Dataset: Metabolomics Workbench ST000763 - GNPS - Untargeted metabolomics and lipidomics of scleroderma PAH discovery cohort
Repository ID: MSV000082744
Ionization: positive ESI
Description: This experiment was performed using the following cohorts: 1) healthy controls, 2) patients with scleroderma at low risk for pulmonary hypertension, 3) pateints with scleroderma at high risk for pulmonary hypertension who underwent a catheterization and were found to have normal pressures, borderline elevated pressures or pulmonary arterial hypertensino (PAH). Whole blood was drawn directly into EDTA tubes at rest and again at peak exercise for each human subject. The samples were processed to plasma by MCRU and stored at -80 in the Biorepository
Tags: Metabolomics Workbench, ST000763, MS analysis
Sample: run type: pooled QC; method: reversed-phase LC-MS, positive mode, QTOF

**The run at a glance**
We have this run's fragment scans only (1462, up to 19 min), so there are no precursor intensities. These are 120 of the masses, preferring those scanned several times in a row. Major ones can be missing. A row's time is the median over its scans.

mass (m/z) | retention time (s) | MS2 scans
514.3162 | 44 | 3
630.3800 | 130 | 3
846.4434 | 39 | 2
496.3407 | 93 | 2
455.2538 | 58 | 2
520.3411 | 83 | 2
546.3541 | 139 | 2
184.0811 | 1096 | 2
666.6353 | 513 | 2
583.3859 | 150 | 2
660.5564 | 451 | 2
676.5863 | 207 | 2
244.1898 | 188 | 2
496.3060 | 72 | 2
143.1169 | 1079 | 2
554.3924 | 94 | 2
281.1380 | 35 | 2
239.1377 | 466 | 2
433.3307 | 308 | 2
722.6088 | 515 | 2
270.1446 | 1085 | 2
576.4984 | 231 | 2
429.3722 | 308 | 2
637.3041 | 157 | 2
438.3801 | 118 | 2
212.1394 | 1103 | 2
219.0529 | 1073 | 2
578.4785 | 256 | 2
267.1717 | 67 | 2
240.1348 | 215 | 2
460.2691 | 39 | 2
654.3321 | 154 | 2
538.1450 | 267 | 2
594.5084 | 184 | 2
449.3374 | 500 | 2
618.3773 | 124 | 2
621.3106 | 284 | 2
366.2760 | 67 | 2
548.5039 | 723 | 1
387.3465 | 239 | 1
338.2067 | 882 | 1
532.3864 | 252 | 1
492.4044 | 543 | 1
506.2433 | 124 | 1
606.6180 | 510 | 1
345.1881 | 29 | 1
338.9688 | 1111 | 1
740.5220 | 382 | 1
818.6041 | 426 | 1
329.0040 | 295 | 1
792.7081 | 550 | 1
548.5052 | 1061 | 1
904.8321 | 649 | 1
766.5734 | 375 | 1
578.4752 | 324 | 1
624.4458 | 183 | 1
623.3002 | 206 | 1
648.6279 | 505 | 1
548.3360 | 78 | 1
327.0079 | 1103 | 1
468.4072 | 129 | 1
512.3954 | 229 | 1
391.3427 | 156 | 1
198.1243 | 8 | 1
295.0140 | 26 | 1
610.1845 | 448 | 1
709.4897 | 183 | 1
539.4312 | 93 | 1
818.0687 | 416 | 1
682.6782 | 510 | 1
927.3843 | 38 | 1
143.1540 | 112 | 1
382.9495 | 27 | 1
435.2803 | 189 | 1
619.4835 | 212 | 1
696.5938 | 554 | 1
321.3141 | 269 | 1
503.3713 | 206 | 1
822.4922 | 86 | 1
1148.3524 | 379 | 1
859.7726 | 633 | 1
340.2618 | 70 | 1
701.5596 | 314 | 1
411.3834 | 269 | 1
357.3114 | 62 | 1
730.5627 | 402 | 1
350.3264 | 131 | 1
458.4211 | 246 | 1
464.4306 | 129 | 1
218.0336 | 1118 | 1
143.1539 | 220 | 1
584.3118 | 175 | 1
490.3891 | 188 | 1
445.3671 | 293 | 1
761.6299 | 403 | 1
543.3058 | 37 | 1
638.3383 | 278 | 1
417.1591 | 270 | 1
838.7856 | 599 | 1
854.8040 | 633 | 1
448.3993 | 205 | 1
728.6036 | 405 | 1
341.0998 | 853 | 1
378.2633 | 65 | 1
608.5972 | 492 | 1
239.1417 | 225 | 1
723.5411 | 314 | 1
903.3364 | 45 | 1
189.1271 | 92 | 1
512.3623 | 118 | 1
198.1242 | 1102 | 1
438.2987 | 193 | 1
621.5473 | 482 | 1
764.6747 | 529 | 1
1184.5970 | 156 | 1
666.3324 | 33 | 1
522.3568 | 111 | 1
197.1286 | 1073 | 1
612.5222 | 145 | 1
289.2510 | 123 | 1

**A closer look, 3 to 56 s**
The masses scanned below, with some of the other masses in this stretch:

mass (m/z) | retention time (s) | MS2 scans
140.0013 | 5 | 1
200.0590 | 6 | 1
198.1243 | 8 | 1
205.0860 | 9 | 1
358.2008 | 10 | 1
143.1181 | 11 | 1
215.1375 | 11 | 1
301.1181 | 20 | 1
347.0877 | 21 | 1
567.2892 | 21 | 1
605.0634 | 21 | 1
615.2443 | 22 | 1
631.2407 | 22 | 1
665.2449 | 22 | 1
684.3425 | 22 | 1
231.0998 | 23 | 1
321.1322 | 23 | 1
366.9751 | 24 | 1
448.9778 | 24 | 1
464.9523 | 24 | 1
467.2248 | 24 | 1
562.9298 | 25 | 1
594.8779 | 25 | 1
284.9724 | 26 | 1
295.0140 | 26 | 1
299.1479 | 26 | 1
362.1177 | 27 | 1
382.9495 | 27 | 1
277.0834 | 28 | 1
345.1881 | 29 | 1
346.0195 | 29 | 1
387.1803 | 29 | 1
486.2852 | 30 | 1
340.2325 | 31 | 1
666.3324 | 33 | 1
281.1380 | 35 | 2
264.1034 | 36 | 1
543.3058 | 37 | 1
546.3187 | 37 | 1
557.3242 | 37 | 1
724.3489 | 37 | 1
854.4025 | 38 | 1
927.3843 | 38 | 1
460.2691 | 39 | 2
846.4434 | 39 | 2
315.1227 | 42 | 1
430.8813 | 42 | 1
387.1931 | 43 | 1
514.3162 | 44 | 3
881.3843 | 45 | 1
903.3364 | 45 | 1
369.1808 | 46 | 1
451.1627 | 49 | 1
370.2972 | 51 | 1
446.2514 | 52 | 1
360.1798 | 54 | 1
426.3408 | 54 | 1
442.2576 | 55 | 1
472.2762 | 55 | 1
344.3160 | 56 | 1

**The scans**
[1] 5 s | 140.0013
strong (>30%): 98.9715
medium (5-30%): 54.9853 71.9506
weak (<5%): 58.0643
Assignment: Reads as inorganic or metal-containing ion.

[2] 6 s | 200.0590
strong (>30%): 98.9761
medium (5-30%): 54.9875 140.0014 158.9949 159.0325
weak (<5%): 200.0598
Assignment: Probably not a sample metabolite as such: calcium adduct ion, CaC7H14NO3+.

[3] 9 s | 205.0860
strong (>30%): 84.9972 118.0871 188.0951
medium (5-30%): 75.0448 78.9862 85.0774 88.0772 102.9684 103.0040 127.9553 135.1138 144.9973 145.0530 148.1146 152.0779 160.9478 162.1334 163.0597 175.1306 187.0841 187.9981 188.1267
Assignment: Probably not a sample metabolite as such: calcium adduct ion, CaC6H17N2O3+. A better scan would help confirm this.

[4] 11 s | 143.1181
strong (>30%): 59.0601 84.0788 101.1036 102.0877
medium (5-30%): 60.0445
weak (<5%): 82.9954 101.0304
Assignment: Ion formula probably C7H15N2O+. This spectrum alone may not be enough to confirm it.

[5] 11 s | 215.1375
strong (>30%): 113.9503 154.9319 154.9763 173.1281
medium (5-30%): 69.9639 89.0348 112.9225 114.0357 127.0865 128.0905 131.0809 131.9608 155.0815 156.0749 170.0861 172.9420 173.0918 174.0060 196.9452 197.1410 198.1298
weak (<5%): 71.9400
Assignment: Mass differences fit C2H2O to 173.1281, C3H6 to 173.0918. Fragments with one fitting formula: 173.0918 C7H13N2O3+, 131.0809 C5H11N2O2+.

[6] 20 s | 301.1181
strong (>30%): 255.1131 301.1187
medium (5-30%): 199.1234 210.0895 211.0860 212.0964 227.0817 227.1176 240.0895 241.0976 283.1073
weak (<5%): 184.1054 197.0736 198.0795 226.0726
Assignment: Likely formula C16H16N2O4 ([M+H]+, ion C16H17N2O4+).
Fragment ions: 301.1187 C16H17N2O4+ precursor | 283.1073 C16H15N2O3+ (loss of H2O) | 255.1131 C15H15N2O2+ (loss of CH2O2) | 241.0976 C14H13N2O2+ (loss of C2H4O2) | 240.0895 C14H12N2O2+• | 227.1176 C14H15N2O+ (loss of C2H2O3) | 227.0817 C13H11N2O2+ (loss of C3H6O2) | 211.0860 C13H11N2O+ (loss of C3H6O3) | 199.1234 C13H15N2+

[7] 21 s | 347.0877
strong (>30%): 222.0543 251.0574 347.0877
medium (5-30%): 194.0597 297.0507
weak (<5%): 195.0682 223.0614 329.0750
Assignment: [M+H]+ of C16H14N2O7; a weak lead is COC(=O)c1c(C)nc(CO)c(C(=O)O)c1-c1ccccc1[N+](=O)[O-] or something close to it.
Fragment ions: 347.0877 C16H15N2O7+ precursor | 297.0507 C15H9N2O5+ | 251.0574 C15H9NO3+• | 223.0614 C11H11O5+ | 222.0543 C14H8NO2+ | 194.0597 C13H8NO+
Possible structures for C16H14N2O7 [M+H]+ (probability): COC(=O)c1c(C)nc(CO)c(C(=O)O)c1-c1ccccc1[N+](=O)[O-] 35% | COC(=O)c1c(C)nc(CO)c(C(=O)O)c1-c1cccc([N+](=O)[O-])c1 (in silico) 4% | none of these 61%

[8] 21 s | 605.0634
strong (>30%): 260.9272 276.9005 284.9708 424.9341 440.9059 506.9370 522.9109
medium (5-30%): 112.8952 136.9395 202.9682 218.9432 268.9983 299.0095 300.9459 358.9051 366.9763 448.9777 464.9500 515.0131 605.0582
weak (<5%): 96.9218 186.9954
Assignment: Reads as inorganic or metal-containing ion.

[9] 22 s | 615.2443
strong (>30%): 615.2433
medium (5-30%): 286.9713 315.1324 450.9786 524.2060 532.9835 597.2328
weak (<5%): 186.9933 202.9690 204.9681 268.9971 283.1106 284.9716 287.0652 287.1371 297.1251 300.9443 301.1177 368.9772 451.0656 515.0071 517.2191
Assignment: Likely formula C33H34N4O8 ([M+H]+, ion C33H35N4O8+).
Fragment ions: 615.2433 C33H35N4O8+ precursor | 597.2328 C33H33N4O7+ (loss of H2O) | 301.1177 C16H17N2O4+ | 297.1251 C17H17N2O3+ | 287.0652 C14H11N2O5+
Possible structures for C33H34N4O8 [M+H]+ (probability): COc1cc(-c2ccc(N3CCCN(c4ccc(-c5cc(OC)c(C(=O)O)c(OC)c5)cn4)CC3)nc2)cc(OC)c1C(=O)O 20% | none of these 80%

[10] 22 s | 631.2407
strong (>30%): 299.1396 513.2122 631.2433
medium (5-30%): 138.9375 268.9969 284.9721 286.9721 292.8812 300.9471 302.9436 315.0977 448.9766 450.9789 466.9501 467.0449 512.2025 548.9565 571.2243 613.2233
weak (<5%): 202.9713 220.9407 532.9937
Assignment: Ion formula C33H35N4O9+; adduct and structure open. A better scan would help confirm this.

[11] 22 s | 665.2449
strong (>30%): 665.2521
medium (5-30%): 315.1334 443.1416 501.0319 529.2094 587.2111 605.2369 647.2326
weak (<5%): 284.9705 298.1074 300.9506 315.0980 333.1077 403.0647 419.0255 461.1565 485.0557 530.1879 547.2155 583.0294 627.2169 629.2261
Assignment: Formula candidates: C33H37N4O11+, score 0.12. Mass differences fit 2 H2O to 629.2261.

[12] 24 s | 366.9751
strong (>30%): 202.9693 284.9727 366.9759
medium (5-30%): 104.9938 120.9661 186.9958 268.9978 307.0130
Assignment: Reads as inorganic or metal-containing ion.

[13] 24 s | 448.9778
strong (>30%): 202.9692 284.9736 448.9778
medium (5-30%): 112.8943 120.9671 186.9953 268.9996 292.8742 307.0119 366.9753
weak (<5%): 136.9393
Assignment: Reads as inorganic or metal-containing ion.

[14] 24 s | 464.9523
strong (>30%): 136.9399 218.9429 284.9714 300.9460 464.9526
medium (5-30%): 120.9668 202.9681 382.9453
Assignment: Reads as inorganic or metal-containing ion.

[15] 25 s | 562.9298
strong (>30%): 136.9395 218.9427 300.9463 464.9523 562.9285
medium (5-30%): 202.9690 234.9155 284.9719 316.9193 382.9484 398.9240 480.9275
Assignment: Reads as inorganic or metal-containing ion.

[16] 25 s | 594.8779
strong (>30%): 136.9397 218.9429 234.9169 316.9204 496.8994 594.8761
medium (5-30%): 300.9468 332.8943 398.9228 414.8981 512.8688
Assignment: Reads as inorganic or metal-containing ion.

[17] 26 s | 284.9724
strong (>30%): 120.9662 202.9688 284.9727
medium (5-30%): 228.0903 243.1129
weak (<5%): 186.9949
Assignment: Probably not a sample metabolite as such: salt cluster ion, C6H9O6Na3K+.

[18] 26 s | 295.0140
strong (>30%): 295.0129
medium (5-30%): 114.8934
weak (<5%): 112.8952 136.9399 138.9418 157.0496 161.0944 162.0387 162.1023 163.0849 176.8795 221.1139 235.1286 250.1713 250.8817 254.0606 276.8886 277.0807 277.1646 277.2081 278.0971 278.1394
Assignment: Reads as inorganic or metal-containing ion. A better scan would help confirm this.

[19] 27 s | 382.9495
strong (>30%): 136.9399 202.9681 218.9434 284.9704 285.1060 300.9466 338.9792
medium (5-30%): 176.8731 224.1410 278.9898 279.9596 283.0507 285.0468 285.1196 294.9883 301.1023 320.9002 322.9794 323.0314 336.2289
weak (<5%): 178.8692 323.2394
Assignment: Reads as inorganic or metal-containing ion.

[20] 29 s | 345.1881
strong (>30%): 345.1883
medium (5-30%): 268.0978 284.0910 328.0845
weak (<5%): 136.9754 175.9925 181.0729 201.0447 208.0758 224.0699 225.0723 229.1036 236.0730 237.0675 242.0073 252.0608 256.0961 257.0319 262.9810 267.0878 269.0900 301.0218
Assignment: Ion formula probably C15H30NaO7+. This ion alone may not settle the call.

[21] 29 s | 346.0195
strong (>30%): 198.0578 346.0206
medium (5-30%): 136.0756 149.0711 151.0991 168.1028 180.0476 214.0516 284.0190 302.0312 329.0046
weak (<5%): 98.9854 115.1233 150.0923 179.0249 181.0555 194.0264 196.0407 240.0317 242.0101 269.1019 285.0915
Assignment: Reads as metal adduct ion.

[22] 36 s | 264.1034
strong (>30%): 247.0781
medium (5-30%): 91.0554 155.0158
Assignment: Formula candidates: C14H18NO2S+, score 0.27; C14H15FNO3+, score 0.10. Mass differences fit NH3 to 247.0781.

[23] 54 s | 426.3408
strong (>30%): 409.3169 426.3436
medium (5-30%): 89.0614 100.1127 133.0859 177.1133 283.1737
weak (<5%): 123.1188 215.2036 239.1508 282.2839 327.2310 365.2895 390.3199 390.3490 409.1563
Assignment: Ion formula C21H48NO7+; adduct and structure open.
Fragment ions: 426.3436 C21H48NO7+ precursor | 409.3169 C21H45O7+ (loss of NH3) | 390.3199 C21H44NO5+ (loss of 2 H2O) | 365.2895 C19H41O6+ (loss of C2H7NO) | 177.1133 C8H17O4+ | 133.0859 C6H13O3+

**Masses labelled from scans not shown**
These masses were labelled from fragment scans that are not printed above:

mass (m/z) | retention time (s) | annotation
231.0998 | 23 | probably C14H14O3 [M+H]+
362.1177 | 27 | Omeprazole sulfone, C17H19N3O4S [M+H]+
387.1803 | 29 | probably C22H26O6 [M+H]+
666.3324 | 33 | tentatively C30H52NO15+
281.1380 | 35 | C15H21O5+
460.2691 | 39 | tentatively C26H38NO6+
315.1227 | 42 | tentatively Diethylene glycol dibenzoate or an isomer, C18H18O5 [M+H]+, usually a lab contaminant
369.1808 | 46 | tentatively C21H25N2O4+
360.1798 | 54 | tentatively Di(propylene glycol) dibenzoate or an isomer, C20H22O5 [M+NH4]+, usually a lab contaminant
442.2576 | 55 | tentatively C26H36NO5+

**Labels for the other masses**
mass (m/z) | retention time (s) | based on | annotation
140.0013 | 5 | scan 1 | probably an inorganic or metal-containing ion
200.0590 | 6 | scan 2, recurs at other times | probably a calcium adduct ion (perhaps background, or a peak's tail)
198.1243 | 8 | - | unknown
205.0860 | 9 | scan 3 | probably a calcium adduct ion
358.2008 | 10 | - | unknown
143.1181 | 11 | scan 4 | tentatively C7H15N2O+
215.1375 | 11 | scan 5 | unknown
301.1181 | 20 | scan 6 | probably C16H16N2O4 [M+H]+
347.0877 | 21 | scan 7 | tentatively COC(=O)c1c(C)nc(CO)c(C(=O)O)c1-c1ccccc1[N+](=O)[O-] or an isomer, C16H14N2O7 [M+H]+
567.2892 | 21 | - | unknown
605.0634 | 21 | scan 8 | probably an inorganic or metal-containing ion
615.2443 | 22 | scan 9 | probably C33H34N4O8 [M+H]+
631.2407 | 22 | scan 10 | probably C33H35N4O9+
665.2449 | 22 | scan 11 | unknown
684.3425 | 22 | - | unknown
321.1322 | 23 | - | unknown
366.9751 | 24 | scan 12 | probably an inorganic or metal-containing ion
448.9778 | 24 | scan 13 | probably an inorganic or metal-containing ion
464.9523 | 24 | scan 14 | probably an inorganic or metal-containing ion
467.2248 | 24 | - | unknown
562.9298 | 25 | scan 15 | probably an inorganic or metal-containing ion
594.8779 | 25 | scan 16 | probably an inorganic or metal-containing ion
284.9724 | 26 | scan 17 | probably a salt cluster ion
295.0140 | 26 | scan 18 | probably an inorganic or metal-containing ion
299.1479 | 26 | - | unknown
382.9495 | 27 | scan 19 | probably an inorganic or metal-containing ion
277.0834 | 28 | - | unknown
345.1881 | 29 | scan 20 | tentatively C15H30NaO7+
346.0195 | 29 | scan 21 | probably a metal adduct ion
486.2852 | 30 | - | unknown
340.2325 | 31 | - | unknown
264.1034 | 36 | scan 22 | unknown
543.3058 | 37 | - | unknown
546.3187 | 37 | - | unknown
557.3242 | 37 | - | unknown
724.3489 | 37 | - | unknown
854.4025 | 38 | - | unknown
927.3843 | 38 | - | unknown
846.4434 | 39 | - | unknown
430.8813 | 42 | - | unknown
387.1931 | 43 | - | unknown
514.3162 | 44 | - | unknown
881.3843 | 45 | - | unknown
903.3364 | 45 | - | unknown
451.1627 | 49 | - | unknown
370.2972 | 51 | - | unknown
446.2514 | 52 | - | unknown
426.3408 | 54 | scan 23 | C21H48NO7+
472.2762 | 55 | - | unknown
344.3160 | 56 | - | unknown